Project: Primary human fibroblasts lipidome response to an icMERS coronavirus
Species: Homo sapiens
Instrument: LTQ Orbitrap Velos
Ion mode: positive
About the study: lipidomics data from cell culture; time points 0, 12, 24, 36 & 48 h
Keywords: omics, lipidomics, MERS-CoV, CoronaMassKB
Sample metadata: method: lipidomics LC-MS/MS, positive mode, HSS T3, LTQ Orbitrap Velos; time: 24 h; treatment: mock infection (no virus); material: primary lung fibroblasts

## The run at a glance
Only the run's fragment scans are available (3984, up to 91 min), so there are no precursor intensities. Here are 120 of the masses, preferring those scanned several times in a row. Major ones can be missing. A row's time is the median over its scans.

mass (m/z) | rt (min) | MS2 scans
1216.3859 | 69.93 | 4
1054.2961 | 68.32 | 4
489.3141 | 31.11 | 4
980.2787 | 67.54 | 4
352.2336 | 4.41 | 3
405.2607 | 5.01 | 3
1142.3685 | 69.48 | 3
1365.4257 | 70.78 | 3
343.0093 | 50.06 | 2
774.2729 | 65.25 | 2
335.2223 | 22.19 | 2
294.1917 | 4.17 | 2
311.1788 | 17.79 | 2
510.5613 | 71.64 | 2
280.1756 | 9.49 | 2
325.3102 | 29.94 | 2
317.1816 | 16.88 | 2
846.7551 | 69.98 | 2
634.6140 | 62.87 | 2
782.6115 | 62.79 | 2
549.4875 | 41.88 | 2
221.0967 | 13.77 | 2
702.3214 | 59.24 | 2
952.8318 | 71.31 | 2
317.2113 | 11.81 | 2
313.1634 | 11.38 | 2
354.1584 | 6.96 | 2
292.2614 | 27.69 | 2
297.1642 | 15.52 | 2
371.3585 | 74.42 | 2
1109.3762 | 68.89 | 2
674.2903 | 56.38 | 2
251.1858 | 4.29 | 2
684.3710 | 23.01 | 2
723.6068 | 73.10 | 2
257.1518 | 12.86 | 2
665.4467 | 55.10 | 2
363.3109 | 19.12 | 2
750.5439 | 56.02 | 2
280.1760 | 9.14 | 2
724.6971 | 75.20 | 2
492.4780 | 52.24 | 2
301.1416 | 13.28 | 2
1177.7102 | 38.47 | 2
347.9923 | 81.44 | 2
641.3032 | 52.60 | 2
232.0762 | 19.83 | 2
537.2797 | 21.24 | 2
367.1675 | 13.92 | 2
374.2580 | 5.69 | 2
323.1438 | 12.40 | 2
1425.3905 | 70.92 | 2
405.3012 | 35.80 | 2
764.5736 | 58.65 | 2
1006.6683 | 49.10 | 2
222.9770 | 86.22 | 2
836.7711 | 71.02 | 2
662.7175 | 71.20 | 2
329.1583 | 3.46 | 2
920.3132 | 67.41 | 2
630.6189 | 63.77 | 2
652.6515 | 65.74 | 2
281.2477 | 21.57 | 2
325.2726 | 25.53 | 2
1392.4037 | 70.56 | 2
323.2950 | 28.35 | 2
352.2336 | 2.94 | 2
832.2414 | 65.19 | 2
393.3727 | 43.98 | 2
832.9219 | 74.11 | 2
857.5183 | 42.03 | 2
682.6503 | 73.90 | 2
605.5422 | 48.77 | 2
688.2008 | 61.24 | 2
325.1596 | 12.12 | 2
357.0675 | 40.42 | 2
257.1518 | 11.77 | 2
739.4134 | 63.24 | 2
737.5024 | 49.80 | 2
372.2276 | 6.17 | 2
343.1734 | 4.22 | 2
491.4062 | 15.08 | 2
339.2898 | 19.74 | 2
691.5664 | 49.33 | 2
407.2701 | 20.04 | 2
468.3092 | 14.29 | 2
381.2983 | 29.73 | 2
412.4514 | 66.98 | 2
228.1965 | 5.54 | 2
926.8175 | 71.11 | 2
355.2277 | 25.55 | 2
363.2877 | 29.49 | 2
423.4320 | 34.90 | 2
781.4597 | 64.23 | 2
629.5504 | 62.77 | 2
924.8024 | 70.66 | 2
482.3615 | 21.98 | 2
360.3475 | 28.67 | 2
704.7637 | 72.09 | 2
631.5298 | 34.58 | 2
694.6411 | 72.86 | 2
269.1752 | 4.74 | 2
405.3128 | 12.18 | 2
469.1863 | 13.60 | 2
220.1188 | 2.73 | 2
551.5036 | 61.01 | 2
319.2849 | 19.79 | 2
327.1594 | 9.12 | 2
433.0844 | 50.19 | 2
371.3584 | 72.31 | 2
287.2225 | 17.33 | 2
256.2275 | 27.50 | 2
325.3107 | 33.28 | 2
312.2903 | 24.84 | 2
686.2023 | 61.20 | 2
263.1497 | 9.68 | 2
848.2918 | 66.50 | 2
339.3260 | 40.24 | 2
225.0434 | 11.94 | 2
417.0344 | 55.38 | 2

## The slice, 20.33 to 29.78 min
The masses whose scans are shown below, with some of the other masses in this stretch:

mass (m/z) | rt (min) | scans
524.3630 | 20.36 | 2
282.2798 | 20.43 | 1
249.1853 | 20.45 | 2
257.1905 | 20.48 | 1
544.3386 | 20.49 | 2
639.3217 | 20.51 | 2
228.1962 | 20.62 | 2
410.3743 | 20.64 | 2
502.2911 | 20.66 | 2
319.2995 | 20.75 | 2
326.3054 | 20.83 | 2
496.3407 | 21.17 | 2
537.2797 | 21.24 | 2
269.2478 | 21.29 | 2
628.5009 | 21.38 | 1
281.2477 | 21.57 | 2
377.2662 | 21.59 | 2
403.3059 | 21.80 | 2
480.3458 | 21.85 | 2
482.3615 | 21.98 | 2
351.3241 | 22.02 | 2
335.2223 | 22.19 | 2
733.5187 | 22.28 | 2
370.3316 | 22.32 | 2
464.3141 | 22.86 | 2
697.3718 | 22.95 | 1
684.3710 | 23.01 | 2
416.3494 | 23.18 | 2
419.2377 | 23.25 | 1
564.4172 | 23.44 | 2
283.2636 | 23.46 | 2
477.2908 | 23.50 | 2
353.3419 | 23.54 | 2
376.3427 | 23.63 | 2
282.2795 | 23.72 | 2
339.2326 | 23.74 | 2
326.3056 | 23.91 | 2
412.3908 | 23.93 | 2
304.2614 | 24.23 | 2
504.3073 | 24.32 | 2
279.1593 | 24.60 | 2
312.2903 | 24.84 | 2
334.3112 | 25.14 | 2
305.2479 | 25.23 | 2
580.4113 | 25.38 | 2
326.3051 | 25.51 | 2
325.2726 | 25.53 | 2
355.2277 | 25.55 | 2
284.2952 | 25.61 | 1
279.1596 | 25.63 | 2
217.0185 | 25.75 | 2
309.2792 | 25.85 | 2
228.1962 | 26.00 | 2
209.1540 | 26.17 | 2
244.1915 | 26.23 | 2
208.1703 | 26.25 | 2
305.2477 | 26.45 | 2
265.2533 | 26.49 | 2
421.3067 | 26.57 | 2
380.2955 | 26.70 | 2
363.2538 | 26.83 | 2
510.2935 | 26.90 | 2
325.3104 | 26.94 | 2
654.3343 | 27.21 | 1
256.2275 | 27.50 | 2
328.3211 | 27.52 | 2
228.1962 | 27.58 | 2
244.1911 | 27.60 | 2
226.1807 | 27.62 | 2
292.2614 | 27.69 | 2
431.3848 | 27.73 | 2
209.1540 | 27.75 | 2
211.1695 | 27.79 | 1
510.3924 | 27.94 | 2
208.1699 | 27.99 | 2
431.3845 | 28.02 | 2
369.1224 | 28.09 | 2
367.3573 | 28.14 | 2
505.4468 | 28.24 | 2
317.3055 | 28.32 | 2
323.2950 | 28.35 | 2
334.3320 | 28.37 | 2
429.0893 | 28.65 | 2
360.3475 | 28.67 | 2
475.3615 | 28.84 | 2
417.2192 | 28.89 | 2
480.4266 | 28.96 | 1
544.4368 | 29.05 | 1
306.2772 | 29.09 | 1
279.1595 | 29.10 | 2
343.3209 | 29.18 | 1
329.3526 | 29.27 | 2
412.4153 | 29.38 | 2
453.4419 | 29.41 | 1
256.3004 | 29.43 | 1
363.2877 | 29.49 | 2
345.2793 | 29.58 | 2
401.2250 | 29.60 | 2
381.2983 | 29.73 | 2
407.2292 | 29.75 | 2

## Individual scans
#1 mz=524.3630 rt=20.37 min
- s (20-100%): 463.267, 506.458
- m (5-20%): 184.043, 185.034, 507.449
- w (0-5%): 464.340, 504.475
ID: Ion formula probably C26H53NO7P+. What was isolated is the M+2 isotope of that ion.

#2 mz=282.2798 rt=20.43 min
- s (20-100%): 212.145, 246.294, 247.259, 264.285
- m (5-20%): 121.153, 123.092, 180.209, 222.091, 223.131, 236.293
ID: Ion formula probably C18H36NO+. Much of the strong signal is not assigned to this ion.

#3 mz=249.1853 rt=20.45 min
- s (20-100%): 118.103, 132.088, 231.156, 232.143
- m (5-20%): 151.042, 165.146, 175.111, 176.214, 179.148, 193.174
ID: Composition C16H25O2+; not identified further. This scan alone may not settle the call. Much of the strong signal is not assigned to this ion.

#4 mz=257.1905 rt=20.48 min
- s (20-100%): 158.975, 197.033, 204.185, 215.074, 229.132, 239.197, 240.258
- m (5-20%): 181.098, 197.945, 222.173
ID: Composition C18H25O+; not identified further. This scan alone may not settle the call. Much of the strong signal is not assigned to this ion.

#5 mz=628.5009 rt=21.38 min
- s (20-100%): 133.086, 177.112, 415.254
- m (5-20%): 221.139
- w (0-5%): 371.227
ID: [M+NH4]+ of C32H66O10; a weak lead is CCCCCCCCCCCCCCOCCOCCOCCOCCOCCOCCOCCOCCOCCO or something close to it. Confidence 0.50. Likely class: Organooxygen compounds.
Fragment ions:
- 415.254 = C18H39O10+
- 371.227 = C16H35O9+
- 221.139 = C10H21O5+
- 177.112 = C8H17O4+
- 133.086 = C6H13O3+
Structure candidates for C32H66O10 [M+NH4]+, most likely first:
- CCCCCCCCCCCCCCOCCOCCOCCOCCOCCOCCOCCOCCOCCO (42%)
- not listed (58%)

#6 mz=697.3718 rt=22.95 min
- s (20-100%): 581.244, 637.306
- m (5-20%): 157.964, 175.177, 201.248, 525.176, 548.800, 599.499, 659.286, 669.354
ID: No annotation.

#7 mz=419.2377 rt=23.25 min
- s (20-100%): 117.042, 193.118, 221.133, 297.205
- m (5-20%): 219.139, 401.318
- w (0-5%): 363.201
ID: Formula candidates: C19H35N2O8+ 0.11.

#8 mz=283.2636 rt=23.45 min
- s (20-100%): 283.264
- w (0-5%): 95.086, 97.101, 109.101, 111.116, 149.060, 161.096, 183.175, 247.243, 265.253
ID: C18H35O2+; most likely C18H34O2 as [M+H]+. No structure assigned. Confidence 0.92.
Fragment ions:
- 283.264 = C18H35O2+ precursor
- 265.253 = C18H33O+ (H2O lost)
- 247.243 = C18H31+ (2 H2O lost)
- 183.175 = C12H23O+ (C6H12O lost)
- 111.116 = C8H15+ (C10H20O2 lost)
- 109.101 = C8H13+ (C10H22O2 lost)
- 97.101 = C7H13+ (C11H22O2 lost)
- 95.086 = C7H11+ (C11H24O2 lost)

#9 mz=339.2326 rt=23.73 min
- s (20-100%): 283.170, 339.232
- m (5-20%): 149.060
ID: C23H31O2+; most likely C23H30O2 as [M+H]+. No structure assigned. Confidence 0.94.
Fragment ions:
- 339.232 = C23H31O2+ precursor
- 283.170 = C19H23O2+ (C4H8 lost)
- 149.060 = C9H9O2+ (C14H22 lost)
Structure candidates for C23H30O2 [M+H]+, most likely first:
- CCOc1ccc(C(=O)c2cc(C(C)(C)C)cc(C(C)(C)C)c2)cc1 (in silico) (12%)
- not listed (88%)

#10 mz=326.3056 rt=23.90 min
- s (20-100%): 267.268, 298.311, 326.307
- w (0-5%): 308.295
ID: C20H40NO2+; most likely C20H39NO2 as [M+H]+. No structure assigned. Confidence 0.74.
Fragment ions:
- 326.307 = C20H40NO2+ precursor
- 308.295 = C20H38NO+ (H2O lost)
- 298.311 = C19H40NO+ (CO lost)
- 267.268 = C18H35O+ (C2H5NO lost)
Structure candidates for C20H39NO2 [M+H]+, most likely first:
- N-(2-oxoethyl)octadecanamide, CCCCCCCCCCCCCCCCCC(=O)NCC=O (26%)
- not listed (74%)

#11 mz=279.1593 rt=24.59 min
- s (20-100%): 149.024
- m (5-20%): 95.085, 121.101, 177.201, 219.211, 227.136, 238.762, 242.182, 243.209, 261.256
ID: C16H23O4+; most likely C16H22O4 as [M+H]+. No structure assigned. Confidence 0.93. Likely class: Benzene and substituted derivatives.
Fragment ions:
- 149.024 = C8H5O3+ (C8H18O lost)
- 121.101 = C9H13+ (C7H10O4 lost)
- 95.085 = C7H11+ (C9H12O4 lost)
Structure candidates for C16H22O4 [M+H]+, most likely first:
- Dibutyl phthalate, CCCCOC(=O)c1ccccc1C(=O)OCCCC (14%)
- Octyl hydrogen phthalate, CCCCCCCCOC(=O)c1ccccc1C(=O)O (4%)
- Diisobutyl phthalate, CC(C)COC(=O)c1ccccc1C(=O)OCC(C)C (4%)
- not listed (78%)

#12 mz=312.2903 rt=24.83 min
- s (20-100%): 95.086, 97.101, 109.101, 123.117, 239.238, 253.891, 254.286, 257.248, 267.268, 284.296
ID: Composition C19H38NO2+; not identified further. Confidence 0.96.
Fragment ions:
- 284.296 = C18H38NO+ (CO lost)
- 267.268 = C18H35O+ (CH3NO lost)
- 257.248 = C16H33O2+ (C3H5N lost)
- 239.238 = C16H31O+ (C3H7NO lost)
- 123.117 = C9H15+ (C10H23NO2 lost)
- 109.101 = C8H13+
- 97.101 = C7H13+
- 95.086 = C7H11+
Structure candidates for C19H37NO2 [M+H]+, most likely first:
- [(Z)-octadec-9-enyl] carbamate, CCCCCCCCC=CCCCCCCCCOC(N)=O (13%)
- not listed (87%)

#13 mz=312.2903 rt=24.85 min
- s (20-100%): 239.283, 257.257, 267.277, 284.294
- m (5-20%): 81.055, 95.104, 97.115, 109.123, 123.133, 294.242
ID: Ion formula probably C19H38NO2+. Much of the strong signal is not assigned to this ion.

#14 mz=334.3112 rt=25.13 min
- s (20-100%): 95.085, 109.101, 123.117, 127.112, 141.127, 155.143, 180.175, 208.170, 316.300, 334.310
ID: Composition C22H40NO+; not identified further. Confidence 0.96.
Fragment ions:
- 334.310 = C22H40NO+ precursor
- 316.300 = C22H38N+ (H2O lost)
- 208.170 = C13H22NO+ (C9H18 lost)
- 180.175 = C12H22N+ (C10H18O lost)
- 155.143 = C10H19O+ (C12H21N lost)
- 141.127 = C9H17O+ (C13H23N lost)
- 127.112 = C8H15O+
- 123.117 = C9H15+
- 109.101 = C8H13+
- 95.085 = C7H11+

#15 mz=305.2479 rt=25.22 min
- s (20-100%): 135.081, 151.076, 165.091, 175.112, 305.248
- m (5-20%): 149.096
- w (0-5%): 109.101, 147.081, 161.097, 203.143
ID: Composition C20H33O2+; not identified further. Confidence 1.00.
Fragment ions:
- 305.248 = C20H33O2+ precursor
- 203.143 = C14H19O+ (C6H14O lost)
- 175.112 = C12H15O+ (C8H18O lost)
- 165.091 = C10H13O2+ (C10H20 lost)
- 161.097 = C11H13O+ (C9H20O lost)
- 151.076 = C9H11O2+ (C11H22 lost)
- 149.096 = C10H13O+ (C10H20O lost)
- 147.081 = C10H11O+ (C10H22O lost)
- 135.081 = C9H11O+ (C11H22O lost)
- 109.101 = C8H13+ (C12H20O2 lost)

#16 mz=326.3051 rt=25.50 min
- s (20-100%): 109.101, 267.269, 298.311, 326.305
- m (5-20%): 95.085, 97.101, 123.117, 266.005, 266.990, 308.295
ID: Composition C20H40NO2+; not identified further. Confidence 0.99.
Fragment ions:
- 326.305 = C20H40NO2+ precursor
- 308.295 = C20H38NO+ (H2O lost)
- 298.311 = C19H40NO+ (CO lost)
- 267.269 = C18H35O+ (C2H5NO lost)
- 123.117 = C9H15+
- 109.101 = C8H13+
- 97.101 = C7H13+
- 95.085 = C7H11+
Structure candidates for C20H39NO2 [M+H]+, most likely first:
- N-(2-oxoethyl)octadecanamide, CCCCCCCCCCCCCCCCCC(=O)NCC=O (36%)
- not listed (64%)

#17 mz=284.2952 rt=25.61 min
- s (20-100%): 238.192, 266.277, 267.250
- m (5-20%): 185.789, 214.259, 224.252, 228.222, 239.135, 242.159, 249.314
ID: Ion formula probably C18H38NO+. Much of the strong signal is not assigned to this ion.

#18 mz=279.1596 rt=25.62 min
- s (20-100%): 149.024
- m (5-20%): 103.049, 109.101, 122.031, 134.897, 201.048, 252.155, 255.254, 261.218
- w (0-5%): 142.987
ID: C16H23O4+; most likely C16H22O4 as [M+H]+. No structure assigned. Confidence 0.97. Likely class: Benzene and substituted derivatives.
Fragment ions:
- 149.024 = C8H5O3+ (C8H18O lost)
- 109.101 = C8H13+ (C8H10O4 lost)
Structure candidates for C16H22O4 [M+H]+, most likely first:
- Dibutyl phthalate, CCCCOC(=O)c1ccccc1C(=O)OCCCC (43%)
- Diisobutyl phthalate, CC(C)COC(=O)c1ccccc1C(=O)OCC(C)C (6%)
- Octyl hydrogen phthalate, CCCCCCCCOC(=O)c1ccccc1C(=O)O (4%)
- not listed (47%)

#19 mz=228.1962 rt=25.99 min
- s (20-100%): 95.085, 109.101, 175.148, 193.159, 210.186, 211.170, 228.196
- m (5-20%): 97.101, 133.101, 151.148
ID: Composition C13H26NO2+; not identified further. Confidence 1.00. Likely class: Fatty Acyls.
Fragment ions:
- 228.196 = C13H26NO2+ precursor
- 211.170 = C13H23O2+ (NH3 lost)
- 210.186 = C13H24NO+ (H2O lost)
- 193.159 = C13H21O+ (H2O + NH3 lost)
- 175.148 = C13H19+ (2 H2O + NH3 lost)
- 151.148 = C11H19+ (C2H7NO2 lost)
- 133.101 = C10H13+
- 109.101 = C8H13+ (C5H13NO2 lost)
- 97.101 = C7H13+ (C6H13NO2 lost)
- 95.085 = C7H11+ (C6H15NO2 lost)

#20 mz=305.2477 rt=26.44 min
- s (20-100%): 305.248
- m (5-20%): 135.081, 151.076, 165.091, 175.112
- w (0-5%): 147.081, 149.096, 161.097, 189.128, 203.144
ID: Composition C20H33O2+; not identified further. Confidence 1.00.
Fragment ions:
- 305.248 = C20H33O2+ precursor
- 203.144 = C14H19O+ (C6H14O lost)
- 189.128 = C13H17O+ (C7H16O lost)
- 175.112 = C12H15O+ (C8H18O lost)
- 165.091 = C10H13O2+ (C10H20 lost)
- 161.097 = C11H13O+ (C9H20O lost)
- 151.076 = C9H11O2+ (C11H22 lost)
- 149.096 = C10H13O+ (C10H20O lost)
- 147.081 = C10H11O+ (C10H22O lost)
- 135.081 = C9H11O+ (C11H22O lost)

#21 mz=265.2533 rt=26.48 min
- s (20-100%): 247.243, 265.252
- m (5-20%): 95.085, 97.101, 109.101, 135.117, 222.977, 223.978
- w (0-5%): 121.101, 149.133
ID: Composition C18H33O+; not identified further. Confidence 1.00. Likely class: Fatty Acyls.
Fragment ions:
- 265.252 = C18H33O+ precursor
- 247.243 = C18H31+ (H2O lost)
- 149.133 = C11H17+ (C7H16O lost)
- 135.117 = C10H15+ (C8H18O lost)
- 121.101 = C9H13+ (C9H20O lost)
- 109.101 = C8H13+ (C10H20O lost)
- 97.101 = C7H13+ (C11H20O lost)
- 95.085 = C7H11+ (C11H22O lost)

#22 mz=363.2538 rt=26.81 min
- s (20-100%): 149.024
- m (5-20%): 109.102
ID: C22H35O4+; most likely C22H34O4 as [M+H]+. No structure assigned. Confidence 0.96. Likely class: Benzene and substituted derivatives.
Fragment ions:
- 149.024 = C8H5O3+
- 109.102 = C8H13+
Structure candidates for C22H34O4 [M+H]+, most likely first:
- Diheptyl phthalate, CCCCCCCOC(=O)c1ccccc1C(=O)OCCCCCCC (9%)
- 2-tetradecoxycarbonylbenzoic acid, CCCCCCCCCCCCCCOC(=O)c1ccccc1C(=O)O (5%)
- Diisoheptyl phthalate, CC(C)CCCCOC(=O)c1ccccc1C(=O)OCCCCC(C)C (4%)
- not listed (82%)

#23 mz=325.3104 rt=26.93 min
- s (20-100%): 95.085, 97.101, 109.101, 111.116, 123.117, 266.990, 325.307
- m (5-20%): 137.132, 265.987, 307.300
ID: C21H41O2+; most likely C21H40O2 as [M+H]+. No structure assigned. Confidence 0.85.
Fragment ions:
- 325.307 = C21H41O2+ precursor
- 307.300 = C21H39O+ (H2O lost)
- 137.132 = C10H17+ (C11H24O2 lost)
- 123.117 = C9H15+
- 111.116 = C8H15+
- 109.101 = C8H13+
- 97.101 = C7H13+
- 95.085 = C7H11+

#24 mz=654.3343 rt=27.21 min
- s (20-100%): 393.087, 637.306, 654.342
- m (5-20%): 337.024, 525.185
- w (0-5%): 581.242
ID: Ion formula probably C33H54NO8P2+. This spectrum alone may not be enough to confirm it. Confidence 0.55.
Fragment ions:
- 637.306 = C33H51O8P2+ (NH3 lost)
- 581.242 = C29H43O8P2+ (C4H11N lost)
- 393.087 = C15H23O8P2+
- 337.024 = C11H15O8P2+
Structure candidates for C33H50O8P2 [M+NH4]+, most likely first:
- CC(C)(C)c1ccc(OP2(=O)OCC3(CO2)COP(=O)(Oc2ccc(C(C)(C)C)cc2C(C)(C)C)OC3)c(C(C)(C)C)c1 (25%)
- not listed (75%)

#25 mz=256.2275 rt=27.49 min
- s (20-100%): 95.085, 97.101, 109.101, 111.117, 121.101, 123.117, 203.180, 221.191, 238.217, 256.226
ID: Composition C15H30NO2+; not identified further. Confidence 0.99.
Fragment ions:
- 256.226 = C15H30NO2+ precursor
- 238.217 = C15H28NO+ (H2O lost)
- 221.191 = C15H25O+ (H2O + NH3 lost)
- 203.180 = C15H23+ (2 H2O + NH3 lost)
- 123.117 = C9H15+ (C6H15NO2 lost)
- 121.101 = C9H13+
- 111.117 = C8H15+ (C7H15NO2 lost)
- 109.101 = C8H13+ (C7H17NO2 lost)
- 97.101 = C7H13+ (C8H17NO2 lost)
- 95.085 = C7H11+ (C8H19NO2 lost)

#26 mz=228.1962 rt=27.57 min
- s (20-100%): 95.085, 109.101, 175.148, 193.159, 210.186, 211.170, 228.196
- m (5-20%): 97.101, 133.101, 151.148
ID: Composition C13H26NO2+; not identified further. Confidence 1.00. Likely class: Fatty Acyls.
Fragment ions:
- 228.196 = C13H26NO2+ precursor
- 211.170 = C13H23O2+ (NH3 lost)
- 210.186 = C13H24NO+ (H2O lost)
- 193.159 = C13H21O+ (H2O + NH3 lost)
- 175.148 = C13H19+ (2 H2O + NH3 lost)
- 151.148 = C11H19+ (C2H7NO2 lost)
- 133.101 = C10H13+
- 109.101 = C8H13+ (C5H13NO2 lost)
- 97.101 = C7H13+ (C6H13NO2 lost)
- 95.085 = C7H11+ (C6H15NO2 lost)

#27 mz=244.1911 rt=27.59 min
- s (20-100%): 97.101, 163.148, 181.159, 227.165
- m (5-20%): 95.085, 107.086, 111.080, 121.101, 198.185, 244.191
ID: Composition C13H26NO3+; not identified further. Confidence 1.00.
Fragment ions:
- 244.191 = C13H26NO3+ precursor
- 227.165 = C13H23O3+ (NH3 lost)
- 198.185 = C12H24NO+ (CH2O2 lost)
- 181.159 = C12H21O+ (CH5NO2 lost)
- 163.148 = C12H19+
- 121.101 = C9H13+
- 111.080 = C7H11O+ (C6H15NO2 lost)
- 107.086 = C8H11+
- 97.101 = C7H13+ (C6H13NO3 lost)
- 95.085 = C7H11+ (C6H15NO3 lost)

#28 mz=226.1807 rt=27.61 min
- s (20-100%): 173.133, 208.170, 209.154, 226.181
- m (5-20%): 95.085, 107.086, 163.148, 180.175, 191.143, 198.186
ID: Composition C13H24NO2+; not identified further. Confidence 1.00.
Fragment ions:
- 226.181 = C13H24NO2+ precursor
- 209.154 = C13H21O2+ (NH3 lost)
- 208.170 = C13H22NO+ (H2O lost)
- 198.186 = C12H24NO+ (CO lost)
- 191.143 = C13H19O+ (H2O + NH3 lost)
- 180.175 = C12H22N+ (CH2O2 lost)
- 173.133 = C13H17+ (2 H2O + NH3 lost)
- 163.148 = C12H19+ (CH5NO2 lost)
- 107.086 = C8H11+ (C5H13NO2 lost)
- 95.085 = C7H11+ (C6H13NO2 lost)

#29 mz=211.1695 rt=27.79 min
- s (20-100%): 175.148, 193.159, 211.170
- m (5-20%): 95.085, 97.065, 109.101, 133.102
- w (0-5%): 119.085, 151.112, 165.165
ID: C13H23O2+; most likely C13H22O2 as [M+H]+. No structure assigned. Confidence 0.90.
Fragment ions:
- 211.170 = C13H23O2+ precursor
- 193.159 = C13H21O+ (H2O lost)
- 175.148 = C13H19+ (2 H2O lost)
- 165.165 = C12H21+ (CH2O2 lost)
- 151.112 = C10H15O+ (C3H8O lost)
- 133.102 = C10H13+
- 109.101 = C8H13+ (C5H10O2 lost)
- 97.065 = C6H9O+ (C7H14O lost)
- 95.085 = C7H11+ (C6H12O2 lost)

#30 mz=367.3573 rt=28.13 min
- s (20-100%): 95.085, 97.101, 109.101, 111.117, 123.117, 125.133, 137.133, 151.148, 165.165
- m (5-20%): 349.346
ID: C24H47O2+; most likely C24H46O2 as [M+H]+. No structure assigned. Confidence 0.93.
Fragment ions:
- 349.346 = C24H45O+ (H2O lost)
- 165.165 = C12H21+
- 151.148 = C11H19+
- 137.133 = C10H17+
- 125.133 = C9H17+
- 123.117 = C9H15+
- 111.117 = C8H15+
- 109.101 = C8H13+
- 97.101 = C7H13+
- 95.085 = C7H11+

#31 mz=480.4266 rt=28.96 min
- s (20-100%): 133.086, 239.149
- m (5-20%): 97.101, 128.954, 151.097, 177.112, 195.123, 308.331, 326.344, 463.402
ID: [M+NH4]+ of C26H54O6; a weak lead is 2-[2-[2-[2-(2-hexadecoxyethoxy)ethoxy]ethoxy]ethoxy]ethanol, CCCCCCCCCCCCCCCCOCCOCCOCCOCCOCCO or something close to it. Confidence 0.52. Likely class: Organooxygen compounds.
Fragment ions:
- 463.402 = C26H55O6+ (NH3 lost)
- 239.149 = C10H23O6+
- 195.123 = C8H19O5+
- 151.097 = C6H15O4+
- 97.101 = C7H13+
Structure candidates for C26H54O6 [M+NH4]+, most likely first:
- 2-[2-[2-[2-(2-hexadecoxyethoxy)ethoxy]ethoxy]ethoxy]ethanol, CCCCCCCCCCCCCCCCOCCOCCOCCOCCOCCO (38%)
- not listed (62%)

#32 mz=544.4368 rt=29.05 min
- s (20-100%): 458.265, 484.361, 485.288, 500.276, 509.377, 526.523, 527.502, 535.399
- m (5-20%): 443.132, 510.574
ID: Ion formula probably C34H58NO4+. Much of the strong signal is not assigned to this ion.

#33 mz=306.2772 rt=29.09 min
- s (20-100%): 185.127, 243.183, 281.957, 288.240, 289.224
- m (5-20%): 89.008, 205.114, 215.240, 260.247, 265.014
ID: Ion formula probably C18H37NNaO+. Another ion of the same compound would help confirm this. Much of the strong signal is not assigned to this ion.

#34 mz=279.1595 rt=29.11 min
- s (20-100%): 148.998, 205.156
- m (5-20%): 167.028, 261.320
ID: Ion formula probably C16H23O4+. Much of the strong signal is not assigned to this ion.

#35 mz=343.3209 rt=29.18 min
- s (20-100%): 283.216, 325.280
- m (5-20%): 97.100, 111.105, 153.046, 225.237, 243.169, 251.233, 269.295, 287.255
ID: Ion formula probably C21H43O3+. Much of the strong signal is not assigned to this ion.

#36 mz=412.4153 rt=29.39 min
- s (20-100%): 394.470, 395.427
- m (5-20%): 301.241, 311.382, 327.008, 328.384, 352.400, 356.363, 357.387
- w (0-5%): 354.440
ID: Ion formula probably C26H54NO2+. Much of the strong signal is not assigned to this ion.

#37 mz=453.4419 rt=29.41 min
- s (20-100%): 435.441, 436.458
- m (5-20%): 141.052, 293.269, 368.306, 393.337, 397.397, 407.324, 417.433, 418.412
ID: Composition C28H57N2O2+; not identified further. This scan alone may not settle the call. Much of the strong signal is not assigned to this ion.

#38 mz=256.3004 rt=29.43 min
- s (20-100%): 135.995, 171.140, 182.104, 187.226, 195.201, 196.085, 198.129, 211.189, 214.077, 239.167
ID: Ion formula probably C17H38N+. Much of the strong signal is not assigned to this ion.

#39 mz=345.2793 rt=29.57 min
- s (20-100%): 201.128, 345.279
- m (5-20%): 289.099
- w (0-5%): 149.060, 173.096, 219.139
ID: Composition C23H37O2+; not identified further. Confidence 0.97.
Fragment ions:
- 345.279 = C23H37O2+ precursor
- 219.139 = C14H19O2+ (C9H18 lost)
- 201.128 = C14H17O+ (C9H20O lost)
- 173.096 = C12H13O+ (C11H24O lost)
- 149.060 = C9H9O2+ (C14H28 lost)

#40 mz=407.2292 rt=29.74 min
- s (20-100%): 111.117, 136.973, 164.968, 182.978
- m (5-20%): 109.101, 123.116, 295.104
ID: C20H39O4S2+; most likely C20H38O4S2 as [M+H]+. No structure assigned. Confidence 0.95.
Fragment ions:
- 295.104 = C12H23O4S2+ (C8H16 lost)
- 182.978 = C4H7O4S2+
- 164.968 = C4H5O3S2+
- 136.973 = C3H5O2S2+
- 123.116 = C9H15+
- 111.117 = C8H15+
- 109.101 = C8H13+
Structure candidates for C20H38O4S2 [M+H]+, most likely first:
- CCCCC(CC)COC(=O)CSSCC(=O)OCC(CC)CCCC (26%)
- CC(C)CCCCCOC(=O)CSSCC(=O)OCCCCCC(C)C (12%)
- octyl 2-[(2-octoxy-2-oxoethyl)disulfanyl]acetate, CCCCCCCCOC(=O)CSSCC(=O)OCCCCCCCC (6%)
- not listed (56%)

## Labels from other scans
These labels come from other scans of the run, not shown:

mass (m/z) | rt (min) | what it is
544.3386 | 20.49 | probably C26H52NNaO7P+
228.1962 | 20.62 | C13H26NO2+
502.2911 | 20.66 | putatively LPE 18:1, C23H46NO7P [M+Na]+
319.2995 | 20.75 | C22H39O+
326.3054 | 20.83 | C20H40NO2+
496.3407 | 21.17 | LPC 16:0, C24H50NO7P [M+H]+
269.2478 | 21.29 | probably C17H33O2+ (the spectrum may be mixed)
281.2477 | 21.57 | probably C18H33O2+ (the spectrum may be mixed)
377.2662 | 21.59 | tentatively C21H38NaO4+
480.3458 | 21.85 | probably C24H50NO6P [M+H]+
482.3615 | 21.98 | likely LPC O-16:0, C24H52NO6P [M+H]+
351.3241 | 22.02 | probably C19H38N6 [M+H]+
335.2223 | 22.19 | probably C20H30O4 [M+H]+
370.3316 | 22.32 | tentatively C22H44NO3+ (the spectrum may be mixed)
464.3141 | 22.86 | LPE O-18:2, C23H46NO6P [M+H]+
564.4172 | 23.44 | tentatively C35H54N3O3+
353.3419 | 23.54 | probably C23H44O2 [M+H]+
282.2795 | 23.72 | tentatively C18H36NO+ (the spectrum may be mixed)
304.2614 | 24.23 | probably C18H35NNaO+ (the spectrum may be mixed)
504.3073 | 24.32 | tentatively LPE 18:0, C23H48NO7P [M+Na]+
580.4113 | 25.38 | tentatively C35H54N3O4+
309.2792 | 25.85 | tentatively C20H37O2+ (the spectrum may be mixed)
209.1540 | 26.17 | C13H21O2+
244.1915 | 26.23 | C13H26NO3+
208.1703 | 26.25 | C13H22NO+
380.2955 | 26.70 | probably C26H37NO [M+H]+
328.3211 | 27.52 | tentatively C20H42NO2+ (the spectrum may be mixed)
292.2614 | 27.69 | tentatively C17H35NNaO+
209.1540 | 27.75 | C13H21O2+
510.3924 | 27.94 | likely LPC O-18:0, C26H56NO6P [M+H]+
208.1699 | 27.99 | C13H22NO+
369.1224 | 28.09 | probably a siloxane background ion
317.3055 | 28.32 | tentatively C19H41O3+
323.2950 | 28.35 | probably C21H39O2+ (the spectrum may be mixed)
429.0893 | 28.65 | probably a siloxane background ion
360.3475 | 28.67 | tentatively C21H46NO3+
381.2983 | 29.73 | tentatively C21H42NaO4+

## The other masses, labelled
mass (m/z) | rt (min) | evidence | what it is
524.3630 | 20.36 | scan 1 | perhaps an isotope peak of C26H53NO7P+
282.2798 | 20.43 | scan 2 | tentatively C18H36NO+ (the spectrum may be mixed)
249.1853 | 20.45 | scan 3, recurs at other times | probably C16H25O2+ (the spectrum may be mixed) (perhaps background, or a peak's tail)
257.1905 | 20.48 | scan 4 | probably C18H25O+ (the spectrum may be mixed)
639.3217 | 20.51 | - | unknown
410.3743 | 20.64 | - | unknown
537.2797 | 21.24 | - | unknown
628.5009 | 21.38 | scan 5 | tentatively CCCCCCCCCCCCCCOCCOCCOCCOCCOCCOCCOCCOCCOCCO or an isomer, C32H66O10 [M+NH4]+, usually a lab contaminant
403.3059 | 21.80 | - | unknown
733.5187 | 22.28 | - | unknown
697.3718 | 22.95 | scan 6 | unknown
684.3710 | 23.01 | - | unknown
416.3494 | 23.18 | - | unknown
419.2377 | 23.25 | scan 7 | unknown
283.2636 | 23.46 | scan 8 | probably C18H34O2 [M+H]+
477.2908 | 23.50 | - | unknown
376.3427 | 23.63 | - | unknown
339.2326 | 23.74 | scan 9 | probably C23H30O2 [M+H]+
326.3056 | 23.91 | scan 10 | probably C20H39NO2 [M+H]+
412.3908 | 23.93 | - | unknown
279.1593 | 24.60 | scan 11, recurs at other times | probably C16H22O4 [M+H]+ (perhaps background, or a peak's tail)
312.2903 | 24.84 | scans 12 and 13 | C19H38NO2+
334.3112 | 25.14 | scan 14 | C22H40NO+
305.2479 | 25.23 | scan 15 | C20H33O2+
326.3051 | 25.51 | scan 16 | C20H40NO2+
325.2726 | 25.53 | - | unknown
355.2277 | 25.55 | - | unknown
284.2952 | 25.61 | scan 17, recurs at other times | tentatively C18H38NO+ (the spectrum may be mixed) (perhaps background, or a peak's tail)
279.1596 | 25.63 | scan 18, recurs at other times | probably C16H22O4 [M+H]+ (perhaps background, or a peak's tail)
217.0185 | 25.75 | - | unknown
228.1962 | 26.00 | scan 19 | C13H26NO2+
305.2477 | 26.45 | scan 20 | C20H33O2+
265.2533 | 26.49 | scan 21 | C18H33O+
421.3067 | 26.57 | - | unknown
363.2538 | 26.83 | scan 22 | probably C22H34O4 [M+H]+
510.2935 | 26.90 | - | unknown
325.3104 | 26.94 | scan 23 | probably C21H40O2 [M+H]+
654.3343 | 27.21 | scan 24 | tentatively C33H54NO8P2+
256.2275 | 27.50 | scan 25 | C15H30NO2+
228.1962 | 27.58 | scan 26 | C13H26NO2+
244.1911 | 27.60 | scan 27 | C13H26NO3+
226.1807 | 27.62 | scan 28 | C13H24NO2+
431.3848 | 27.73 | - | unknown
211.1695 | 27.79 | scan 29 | probably C13H22O2 [M+H]+
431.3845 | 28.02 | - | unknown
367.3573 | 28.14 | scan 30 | probably C24H46O2 [M+H]+
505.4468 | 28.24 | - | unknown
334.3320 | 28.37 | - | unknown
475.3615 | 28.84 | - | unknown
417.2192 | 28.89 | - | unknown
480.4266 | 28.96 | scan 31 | tentatively 2-[2-[2-[2-(2-hexadecoxyethoxy)ethoxy]ethoxy]ethoxy]ethanol or an isomer, C26H54O6 [M+NH4]+, usually a lab contaminant
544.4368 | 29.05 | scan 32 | tentatively C34H58NO4+ (the spectrum may be mixed)
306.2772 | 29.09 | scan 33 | tentatively C18H37NNaO+ (the spectrum may be mixed)
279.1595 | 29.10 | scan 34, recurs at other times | tentatively C16H23O4+ (the spectrum may be mixed) (perhaps background, or a peak's tail)
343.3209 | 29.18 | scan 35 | tentatively C21H43O3+ (the spectrum may be mixed)
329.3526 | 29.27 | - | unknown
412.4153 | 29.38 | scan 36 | tentatively C26H54NO2+ (the spectrum may be mixed)
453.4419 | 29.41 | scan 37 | probably C28H57N2O2+ (the spectrum may be mixed)
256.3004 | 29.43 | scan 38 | tentatively C17H38N+ (the spectrum may be mixed)
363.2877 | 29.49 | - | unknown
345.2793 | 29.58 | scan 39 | C23H37O2+
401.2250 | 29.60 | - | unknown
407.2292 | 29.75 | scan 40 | probably C20H38O4S2 [M+H]+